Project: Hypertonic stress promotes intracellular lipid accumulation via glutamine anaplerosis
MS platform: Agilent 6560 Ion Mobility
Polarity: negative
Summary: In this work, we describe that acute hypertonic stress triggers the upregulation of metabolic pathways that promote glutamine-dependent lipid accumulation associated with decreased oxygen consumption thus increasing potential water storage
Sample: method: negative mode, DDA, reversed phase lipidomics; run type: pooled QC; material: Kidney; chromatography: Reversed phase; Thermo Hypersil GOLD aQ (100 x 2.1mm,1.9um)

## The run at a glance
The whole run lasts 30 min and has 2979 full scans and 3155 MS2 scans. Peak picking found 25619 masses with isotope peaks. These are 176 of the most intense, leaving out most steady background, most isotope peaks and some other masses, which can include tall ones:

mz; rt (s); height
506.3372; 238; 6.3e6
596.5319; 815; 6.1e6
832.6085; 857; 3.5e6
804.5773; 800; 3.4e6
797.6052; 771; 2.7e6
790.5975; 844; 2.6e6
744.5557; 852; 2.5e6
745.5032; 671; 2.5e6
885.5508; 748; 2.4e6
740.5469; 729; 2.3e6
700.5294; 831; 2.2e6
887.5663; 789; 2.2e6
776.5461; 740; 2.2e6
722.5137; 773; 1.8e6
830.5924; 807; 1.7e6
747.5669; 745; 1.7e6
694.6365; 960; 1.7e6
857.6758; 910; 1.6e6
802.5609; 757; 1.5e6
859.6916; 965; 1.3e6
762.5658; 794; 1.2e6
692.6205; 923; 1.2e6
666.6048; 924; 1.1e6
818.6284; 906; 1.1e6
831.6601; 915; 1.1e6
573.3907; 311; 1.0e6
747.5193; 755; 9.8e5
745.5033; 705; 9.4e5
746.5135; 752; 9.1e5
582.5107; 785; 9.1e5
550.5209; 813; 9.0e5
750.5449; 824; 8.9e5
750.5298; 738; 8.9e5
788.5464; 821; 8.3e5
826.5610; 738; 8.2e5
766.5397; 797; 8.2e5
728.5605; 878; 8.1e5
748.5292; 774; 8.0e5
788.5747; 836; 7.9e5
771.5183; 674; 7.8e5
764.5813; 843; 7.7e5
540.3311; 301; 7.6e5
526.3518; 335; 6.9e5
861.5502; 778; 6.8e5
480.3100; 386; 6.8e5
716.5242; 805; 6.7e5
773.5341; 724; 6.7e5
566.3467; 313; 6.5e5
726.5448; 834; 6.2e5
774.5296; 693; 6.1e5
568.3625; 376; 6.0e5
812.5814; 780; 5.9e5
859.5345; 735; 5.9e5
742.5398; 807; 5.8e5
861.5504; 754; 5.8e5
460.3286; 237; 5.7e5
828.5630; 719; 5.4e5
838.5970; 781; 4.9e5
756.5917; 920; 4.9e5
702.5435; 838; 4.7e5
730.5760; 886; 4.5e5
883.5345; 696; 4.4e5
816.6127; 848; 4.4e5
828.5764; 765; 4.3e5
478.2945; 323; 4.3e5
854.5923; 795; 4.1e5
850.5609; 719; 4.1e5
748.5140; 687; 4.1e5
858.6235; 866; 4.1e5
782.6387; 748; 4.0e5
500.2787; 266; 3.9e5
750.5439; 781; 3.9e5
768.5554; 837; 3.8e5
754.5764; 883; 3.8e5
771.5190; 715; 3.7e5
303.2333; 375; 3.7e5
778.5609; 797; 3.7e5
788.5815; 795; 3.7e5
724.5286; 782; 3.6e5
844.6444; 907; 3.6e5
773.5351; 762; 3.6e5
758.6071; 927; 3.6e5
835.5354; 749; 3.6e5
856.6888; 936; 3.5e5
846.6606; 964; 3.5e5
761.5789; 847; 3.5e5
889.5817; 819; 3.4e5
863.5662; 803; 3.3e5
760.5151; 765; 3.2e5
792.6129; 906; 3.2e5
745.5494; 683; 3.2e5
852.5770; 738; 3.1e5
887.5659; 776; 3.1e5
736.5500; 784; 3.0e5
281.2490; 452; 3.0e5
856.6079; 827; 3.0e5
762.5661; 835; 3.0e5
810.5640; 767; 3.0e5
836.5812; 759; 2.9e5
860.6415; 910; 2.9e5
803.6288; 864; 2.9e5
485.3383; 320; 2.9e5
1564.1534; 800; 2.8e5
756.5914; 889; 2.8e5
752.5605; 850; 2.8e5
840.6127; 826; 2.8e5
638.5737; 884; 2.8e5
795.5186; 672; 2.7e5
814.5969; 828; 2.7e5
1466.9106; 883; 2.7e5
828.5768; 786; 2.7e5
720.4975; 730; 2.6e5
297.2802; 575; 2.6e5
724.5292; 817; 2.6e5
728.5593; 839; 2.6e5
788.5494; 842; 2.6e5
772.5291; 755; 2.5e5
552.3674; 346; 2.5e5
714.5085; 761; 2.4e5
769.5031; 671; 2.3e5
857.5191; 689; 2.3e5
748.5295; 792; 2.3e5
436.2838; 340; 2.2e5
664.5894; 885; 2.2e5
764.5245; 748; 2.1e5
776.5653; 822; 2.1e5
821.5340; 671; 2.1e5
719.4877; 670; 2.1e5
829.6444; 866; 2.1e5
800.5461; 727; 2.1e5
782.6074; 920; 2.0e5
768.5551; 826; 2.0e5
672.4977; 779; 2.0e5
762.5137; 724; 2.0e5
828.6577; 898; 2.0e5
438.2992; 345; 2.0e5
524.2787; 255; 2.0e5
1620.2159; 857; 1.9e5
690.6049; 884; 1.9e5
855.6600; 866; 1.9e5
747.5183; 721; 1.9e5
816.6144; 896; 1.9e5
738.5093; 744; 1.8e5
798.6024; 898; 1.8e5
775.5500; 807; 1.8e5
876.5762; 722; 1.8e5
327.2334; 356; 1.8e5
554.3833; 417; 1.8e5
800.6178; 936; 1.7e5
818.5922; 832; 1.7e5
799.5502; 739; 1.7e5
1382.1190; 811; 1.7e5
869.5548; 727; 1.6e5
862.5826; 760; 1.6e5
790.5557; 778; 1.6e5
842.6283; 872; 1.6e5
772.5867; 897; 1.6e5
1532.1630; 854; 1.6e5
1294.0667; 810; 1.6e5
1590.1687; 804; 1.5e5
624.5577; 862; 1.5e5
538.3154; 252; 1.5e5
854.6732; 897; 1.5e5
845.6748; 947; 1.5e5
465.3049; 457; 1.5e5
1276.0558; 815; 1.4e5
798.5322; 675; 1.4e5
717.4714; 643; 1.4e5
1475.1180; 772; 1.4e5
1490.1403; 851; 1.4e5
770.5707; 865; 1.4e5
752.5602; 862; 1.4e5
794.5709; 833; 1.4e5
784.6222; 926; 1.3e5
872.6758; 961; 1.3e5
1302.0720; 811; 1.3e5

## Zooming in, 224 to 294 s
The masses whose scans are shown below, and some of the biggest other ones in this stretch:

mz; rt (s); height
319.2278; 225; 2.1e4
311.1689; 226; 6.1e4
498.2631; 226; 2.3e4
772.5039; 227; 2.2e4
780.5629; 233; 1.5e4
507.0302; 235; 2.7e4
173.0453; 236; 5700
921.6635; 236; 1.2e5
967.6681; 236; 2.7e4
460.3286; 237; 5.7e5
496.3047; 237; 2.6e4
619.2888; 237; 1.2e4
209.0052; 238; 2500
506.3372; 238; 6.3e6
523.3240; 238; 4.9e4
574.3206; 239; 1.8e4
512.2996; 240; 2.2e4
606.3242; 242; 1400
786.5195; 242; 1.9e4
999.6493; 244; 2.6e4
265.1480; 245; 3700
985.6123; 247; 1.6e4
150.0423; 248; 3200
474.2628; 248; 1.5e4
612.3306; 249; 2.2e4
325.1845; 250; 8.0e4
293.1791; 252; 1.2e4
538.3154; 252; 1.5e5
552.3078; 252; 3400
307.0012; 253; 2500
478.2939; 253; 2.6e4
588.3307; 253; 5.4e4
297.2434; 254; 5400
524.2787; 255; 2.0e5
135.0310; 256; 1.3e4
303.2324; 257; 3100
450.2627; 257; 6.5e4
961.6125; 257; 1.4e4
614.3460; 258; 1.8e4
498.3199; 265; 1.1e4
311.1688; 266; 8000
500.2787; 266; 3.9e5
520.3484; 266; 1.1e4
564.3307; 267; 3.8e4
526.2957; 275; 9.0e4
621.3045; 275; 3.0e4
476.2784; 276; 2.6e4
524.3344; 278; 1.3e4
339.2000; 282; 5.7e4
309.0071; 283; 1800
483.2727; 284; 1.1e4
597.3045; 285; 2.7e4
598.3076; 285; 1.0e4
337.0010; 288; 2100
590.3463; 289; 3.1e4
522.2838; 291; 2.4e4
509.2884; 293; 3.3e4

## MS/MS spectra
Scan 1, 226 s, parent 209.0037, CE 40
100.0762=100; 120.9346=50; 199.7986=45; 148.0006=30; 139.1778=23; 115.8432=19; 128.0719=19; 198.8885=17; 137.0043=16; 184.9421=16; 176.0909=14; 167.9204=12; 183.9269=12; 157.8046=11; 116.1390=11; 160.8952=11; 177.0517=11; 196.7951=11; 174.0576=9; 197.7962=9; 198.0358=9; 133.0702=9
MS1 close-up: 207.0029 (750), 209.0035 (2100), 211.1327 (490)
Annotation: Unknown.

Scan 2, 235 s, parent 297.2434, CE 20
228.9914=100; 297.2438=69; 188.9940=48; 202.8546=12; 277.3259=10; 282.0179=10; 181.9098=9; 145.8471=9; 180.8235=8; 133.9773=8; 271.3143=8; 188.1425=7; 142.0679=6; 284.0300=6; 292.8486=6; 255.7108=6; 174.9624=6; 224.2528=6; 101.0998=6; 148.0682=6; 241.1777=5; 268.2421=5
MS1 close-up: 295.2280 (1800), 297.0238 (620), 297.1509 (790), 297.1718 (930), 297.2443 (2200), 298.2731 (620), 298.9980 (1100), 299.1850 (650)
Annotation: Ion formula probably C18H33O3-. Much of the strong signal is not assigned to this ion. The spectrum may be mixed.

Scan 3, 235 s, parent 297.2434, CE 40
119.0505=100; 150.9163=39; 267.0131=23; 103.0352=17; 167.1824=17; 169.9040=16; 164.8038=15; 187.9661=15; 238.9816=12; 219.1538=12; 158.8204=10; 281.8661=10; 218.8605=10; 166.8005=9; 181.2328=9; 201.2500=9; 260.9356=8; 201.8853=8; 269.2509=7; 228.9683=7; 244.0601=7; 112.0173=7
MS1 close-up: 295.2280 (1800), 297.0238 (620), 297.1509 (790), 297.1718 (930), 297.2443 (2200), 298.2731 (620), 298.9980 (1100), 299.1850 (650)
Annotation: Ion formula probably C18H33O3-. Much of the strong signal is not assigned to this ion. The spectrum may be mixed.

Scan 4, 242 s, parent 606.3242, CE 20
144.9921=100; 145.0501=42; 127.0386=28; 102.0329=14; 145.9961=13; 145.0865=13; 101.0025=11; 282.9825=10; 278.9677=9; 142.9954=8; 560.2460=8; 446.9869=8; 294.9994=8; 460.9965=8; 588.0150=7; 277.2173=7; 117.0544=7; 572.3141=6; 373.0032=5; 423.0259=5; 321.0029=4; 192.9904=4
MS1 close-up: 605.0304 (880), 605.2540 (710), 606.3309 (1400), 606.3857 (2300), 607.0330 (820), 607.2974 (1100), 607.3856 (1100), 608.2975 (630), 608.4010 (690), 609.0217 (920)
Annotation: No annotation.

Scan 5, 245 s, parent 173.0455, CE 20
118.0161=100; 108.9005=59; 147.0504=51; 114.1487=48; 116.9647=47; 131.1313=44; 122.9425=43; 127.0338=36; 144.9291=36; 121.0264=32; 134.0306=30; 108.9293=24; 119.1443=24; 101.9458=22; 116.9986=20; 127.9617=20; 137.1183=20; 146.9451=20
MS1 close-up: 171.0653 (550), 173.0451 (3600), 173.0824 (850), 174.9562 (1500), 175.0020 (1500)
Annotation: Ion formula probably C7H9O5-. Much of the strong signal is not assigned to this ion.

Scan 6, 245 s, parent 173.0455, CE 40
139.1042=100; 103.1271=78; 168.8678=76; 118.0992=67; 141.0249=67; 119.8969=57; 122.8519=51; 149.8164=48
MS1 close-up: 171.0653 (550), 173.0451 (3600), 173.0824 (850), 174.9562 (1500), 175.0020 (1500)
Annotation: Ion formula probably C7H9O5-. Much of the strong signal is not assigned to this ion.

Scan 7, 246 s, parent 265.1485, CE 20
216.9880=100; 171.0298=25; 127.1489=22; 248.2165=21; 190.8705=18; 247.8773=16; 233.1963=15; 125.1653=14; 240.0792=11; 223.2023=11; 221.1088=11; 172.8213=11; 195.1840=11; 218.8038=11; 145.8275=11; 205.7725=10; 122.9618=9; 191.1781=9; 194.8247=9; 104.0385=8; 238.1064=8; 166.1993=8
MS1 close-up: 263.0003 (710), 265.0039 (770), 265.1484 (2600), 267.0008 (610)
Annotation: No annotation.

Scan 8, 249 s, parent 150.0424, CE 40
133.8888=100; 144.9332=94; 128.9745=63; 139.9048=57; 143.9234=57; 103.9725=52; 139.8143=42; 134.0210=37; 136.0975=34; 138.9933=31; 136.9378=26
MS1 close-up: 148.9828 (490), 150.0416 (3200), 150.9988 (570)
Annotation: Ion C5H4N5O-, likely [M-H]- of C5H5N5O; structure open. Much of the strong signal is not assigned to this ion.

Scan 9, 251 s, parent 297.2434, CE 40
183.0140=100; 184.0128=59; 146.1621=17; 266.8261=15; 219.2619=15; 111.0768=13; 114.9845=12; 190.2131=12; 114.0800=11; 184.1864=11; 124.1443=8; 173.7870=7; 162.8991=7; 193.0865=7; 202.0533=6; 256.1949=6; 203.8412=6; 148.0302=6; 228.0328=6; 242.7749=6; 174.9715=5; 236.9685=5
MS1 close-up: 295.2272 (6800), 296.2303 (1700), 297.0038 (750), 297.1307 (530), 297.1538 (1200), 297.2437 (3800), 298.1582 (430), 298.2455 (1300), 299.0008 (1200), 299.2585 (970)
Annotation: Ion formula probably C18H33O3-. Much of the strong signal is not assigned to this ion.

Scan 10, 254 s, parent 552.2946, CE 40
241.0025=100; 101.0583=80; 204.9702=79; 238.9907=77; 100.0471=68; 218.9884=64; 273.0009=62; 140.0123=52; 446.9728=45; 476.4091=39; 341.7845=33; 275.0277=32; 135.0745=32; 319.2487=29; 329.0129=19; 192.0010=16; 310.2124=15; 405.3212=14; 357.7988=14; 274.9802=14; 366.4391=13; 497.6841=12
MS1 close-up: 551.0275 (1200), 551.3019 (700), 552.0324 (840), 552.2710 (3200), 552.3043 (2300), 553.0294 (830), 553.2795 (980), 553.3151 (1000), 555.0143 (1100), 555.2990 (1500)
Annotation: Ion formula probably C25H47NO10P-. The call may need more than this one scan.

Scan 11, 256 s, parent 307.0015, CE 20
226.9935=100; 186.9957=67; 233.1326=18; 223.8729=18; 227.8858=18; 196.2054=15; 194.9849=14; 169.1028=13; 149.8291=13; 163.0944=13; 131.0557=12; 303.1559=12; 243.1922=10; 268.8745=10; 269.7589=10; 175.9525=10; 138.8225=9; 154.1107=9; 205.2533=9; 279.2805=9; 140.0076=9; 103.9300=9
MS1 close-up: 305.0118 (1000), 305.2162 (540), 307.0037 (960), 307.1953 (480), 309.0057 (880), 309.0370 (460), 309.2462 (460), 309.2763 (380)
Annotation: Ion formula probably C14H8ClO6-. The spectrum may be mixed.

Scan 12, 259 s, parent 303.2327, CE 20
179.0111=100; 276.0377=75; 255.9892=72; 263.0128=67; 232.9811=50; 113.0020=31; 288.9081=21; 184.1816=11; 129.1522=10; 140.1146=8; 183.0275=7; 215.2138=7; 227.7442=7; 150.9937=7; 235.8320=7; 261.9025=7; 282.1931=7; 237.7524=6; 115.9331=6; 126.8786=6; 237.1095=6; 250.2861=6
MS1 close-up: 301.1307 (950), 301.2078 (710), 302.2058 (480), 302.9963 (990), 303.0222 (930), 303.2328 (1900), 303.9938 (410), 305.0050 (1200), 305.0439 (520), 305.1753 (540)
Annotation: Ion formula probably C20H31O2-. Much of the strong signal is not assigned to this ion. The spectrum may be mixed.

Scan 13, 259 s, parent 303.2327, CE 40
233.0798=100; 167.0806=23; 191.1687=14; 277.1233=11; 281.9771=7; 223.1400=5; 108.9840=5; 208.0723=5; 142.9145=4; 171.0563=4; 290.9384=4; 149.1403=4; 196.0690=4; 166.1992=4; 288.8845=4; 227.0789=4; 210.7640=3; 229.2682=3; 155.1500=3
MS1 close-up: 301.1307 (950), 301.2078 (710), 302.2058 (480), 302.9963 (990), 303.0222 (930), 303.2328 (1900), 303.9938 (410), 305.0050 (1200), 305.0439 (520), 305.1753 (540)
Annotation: Ion formula probably C20H31O2-. Much of the strong signal is not assigned to this ion. The spectrum may be mixed.

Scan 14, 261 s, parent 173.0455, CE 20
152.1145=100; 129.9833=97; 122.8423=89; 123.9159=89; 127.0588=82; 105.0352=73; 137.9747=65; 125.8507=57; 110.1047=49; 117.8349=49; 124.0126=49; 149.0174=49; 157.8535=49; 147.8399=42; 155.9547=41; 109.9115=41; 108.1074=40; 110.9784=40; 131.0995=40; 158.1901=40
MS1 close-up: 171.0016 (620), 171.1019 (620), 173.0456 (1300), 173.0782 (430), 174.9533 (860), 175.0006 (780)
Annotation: Ion formula probably C7H9O5-. Much of the strong signal is not assigned to this ion.

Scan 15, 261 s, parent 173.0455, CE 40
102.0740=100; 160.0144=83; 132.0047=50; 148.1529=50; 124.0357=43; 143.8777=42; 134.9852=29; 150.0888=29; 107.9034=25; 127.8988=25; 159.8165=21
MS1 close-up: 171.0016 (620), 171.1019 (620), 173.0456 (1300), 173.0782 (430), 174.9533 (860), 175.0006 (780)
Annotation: Ion formula probably C7H9O5-. Much of the strong signal is not assigned to this ion.

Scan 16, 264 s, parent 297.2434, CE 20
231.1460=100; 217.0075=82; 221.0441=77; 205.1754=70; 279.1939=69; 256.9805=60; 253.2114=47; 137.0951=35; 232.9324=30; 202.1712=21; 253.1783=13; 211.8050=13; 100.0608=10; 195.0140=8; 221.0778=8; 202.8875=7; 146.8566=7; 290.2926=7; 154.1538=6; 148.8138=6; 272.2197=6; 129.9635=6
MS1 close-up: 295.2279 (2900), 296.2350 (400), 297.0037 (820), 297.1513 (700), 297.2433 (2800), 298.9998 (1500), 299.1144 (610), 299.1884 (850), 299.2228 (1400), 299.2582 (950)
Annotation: Ion formula probably C18H33O3-. Much of the strong signal is not assigned to this ion.

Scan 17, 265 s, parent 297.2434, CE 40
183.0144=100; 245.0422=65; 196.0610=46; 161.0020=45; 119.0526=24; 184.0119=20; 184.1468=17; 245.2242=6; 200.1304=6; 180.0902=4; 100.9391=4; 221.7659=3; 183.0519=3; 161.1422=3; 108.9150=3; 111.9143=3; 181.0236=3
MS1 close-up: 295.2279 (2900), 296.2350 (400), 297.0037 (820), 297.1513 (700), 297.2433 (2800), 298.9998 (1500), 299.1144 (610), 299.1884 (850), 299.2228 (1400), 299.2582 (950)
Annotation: Ion formula probably C18H33O3-. Much of the strong signal is not assigned to this ion.

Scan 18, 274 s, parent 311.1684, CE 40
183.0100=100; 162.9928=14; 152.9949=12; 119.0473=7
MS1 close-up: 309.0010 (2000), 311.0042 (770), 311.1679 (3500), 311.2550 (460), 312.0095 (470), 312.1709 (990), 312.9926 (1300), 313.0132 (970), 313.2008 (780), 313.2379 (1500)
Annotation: Ion formula probably C17H27O3S-. Much of the strong signal is not assigned to this ion.

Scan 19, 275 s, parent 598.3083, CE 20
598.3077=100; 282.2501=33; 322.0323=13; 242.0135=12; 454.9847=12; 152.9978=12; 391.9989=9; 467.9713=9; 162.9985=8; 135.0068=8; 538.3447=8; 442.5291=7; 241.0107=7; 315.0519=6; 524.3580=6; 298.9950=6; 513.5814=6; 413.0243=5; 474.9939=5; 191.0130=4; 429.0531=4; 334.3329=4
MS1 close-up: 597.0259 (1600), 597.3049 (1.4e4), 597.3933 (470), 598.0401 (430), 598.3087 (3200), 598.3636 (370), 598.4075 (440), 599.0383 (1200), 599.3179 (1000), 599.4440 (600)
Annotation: Ion formula probably C27H50O12P-. What was isolated is the M+1 isotope of that ion.

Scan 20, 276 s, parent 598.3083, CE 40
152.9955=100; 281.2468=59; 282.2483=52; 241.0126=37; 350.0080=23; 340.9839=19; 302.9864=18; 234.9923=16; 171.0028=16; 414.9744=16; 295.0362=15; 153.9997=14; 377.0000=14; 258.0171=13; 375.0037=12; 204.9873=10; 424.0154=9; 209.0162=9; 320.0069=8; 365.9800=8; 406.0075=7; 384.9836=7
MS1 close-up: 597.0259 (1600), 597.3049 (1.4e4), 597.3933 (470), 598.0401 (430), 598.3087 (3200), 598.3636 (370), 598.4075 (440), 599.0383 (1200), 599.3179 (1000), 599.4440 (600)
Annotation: Tentatively the lipid LPI 18:1 (C27H51O12P, [M-H]-). What was isolated is the M+1 isotope of that ion.

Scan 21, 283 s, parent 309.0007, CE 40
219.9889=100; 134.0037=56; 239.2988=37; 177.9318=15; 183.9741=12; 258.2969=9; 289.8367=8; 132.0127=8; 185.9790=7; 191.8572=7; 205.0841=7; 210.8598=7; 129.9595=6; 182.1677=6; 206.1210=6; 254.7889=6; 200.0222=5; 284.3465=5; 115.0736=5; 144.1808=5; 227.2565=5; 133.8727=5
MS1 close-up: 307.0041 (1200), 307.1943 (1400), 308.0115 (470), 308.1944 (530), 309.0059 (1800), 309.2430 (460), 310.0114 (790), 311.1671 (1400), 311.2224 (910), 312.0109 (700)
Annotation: Ion formula probably C12H9N2O4S2-.

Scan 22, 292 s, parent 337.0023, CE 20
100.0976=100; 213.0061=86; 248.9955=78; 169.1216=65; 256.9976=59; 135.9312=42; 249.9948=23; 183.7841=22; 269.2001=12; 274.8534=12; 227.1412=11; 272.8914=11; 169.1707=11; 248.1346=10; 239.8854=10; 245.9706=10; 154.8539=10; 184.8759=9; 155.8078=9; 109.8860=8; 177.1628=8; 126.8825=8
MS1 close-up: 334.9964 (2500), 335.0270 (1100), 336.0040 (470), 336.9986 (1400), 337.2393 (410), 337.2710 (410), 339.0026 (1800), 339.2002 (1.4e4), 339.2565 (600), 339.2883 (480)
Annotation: No annotation.

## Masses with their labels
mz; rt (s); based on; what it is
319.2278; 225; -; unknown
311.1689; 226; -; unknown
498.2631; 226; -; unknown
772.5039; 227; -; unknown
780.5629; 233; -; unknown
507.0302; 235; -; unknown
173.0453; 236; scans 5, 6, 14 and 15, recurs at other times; tentatively C7H9O5- (the spectrum may be mixed) (perhaps background, or a peak's tail)
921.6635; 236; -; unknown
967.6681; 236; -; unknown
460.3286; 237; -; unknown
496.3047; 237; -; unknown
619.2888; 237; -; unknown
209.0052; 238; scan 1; unknown
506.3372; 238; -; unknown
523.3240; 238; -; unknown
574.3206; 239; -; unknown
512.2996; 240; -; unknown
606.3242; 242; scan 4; unknown
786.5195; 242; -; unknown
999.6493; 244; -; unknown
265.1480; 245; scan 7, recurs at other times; unknown (perhaps background, or a peak's tail)
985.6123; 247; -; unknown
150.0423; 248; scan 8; probably C5H5N5O [M-H]- (the spectrum may be mixed)
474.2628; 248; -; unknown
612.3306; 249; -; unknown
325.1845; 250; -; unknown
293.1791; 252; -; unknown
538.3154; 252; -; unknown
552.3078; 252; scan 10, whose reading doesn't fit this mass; unknown
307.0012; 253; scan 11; tentatively C14H8ClO6- (the spectrum may be mixed)
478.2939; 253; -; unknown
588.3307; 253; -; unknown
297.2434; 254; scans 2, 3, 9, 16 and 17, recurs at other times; tentatively C18H33O3- (the spectrum may be mixed) (perhaps background, or a peak's tail)
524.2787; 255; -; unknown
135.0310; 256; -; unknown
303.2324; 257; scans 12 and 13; tentatively C20H31O2- (the spectrum may be mixed)
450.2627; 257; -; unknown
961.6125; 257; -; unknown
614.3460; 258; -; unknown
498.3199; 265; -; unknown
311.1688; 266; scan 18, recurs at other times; tentatively C17H27O3S- (the spectrum may be mixed) (perhaps background, or a peak's tail)
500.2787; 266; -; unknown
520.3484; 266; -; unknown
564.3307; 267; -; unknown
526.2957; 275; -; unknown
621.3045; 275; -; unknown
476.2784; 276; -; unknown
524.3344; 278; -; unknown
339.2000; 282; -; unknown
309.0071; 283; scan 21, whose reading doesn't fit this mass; unknown
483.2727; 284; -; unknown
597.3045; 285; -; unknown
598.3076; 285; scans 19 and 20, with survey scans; probably an isotope peak of 597.3045
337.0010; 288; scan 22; unknown
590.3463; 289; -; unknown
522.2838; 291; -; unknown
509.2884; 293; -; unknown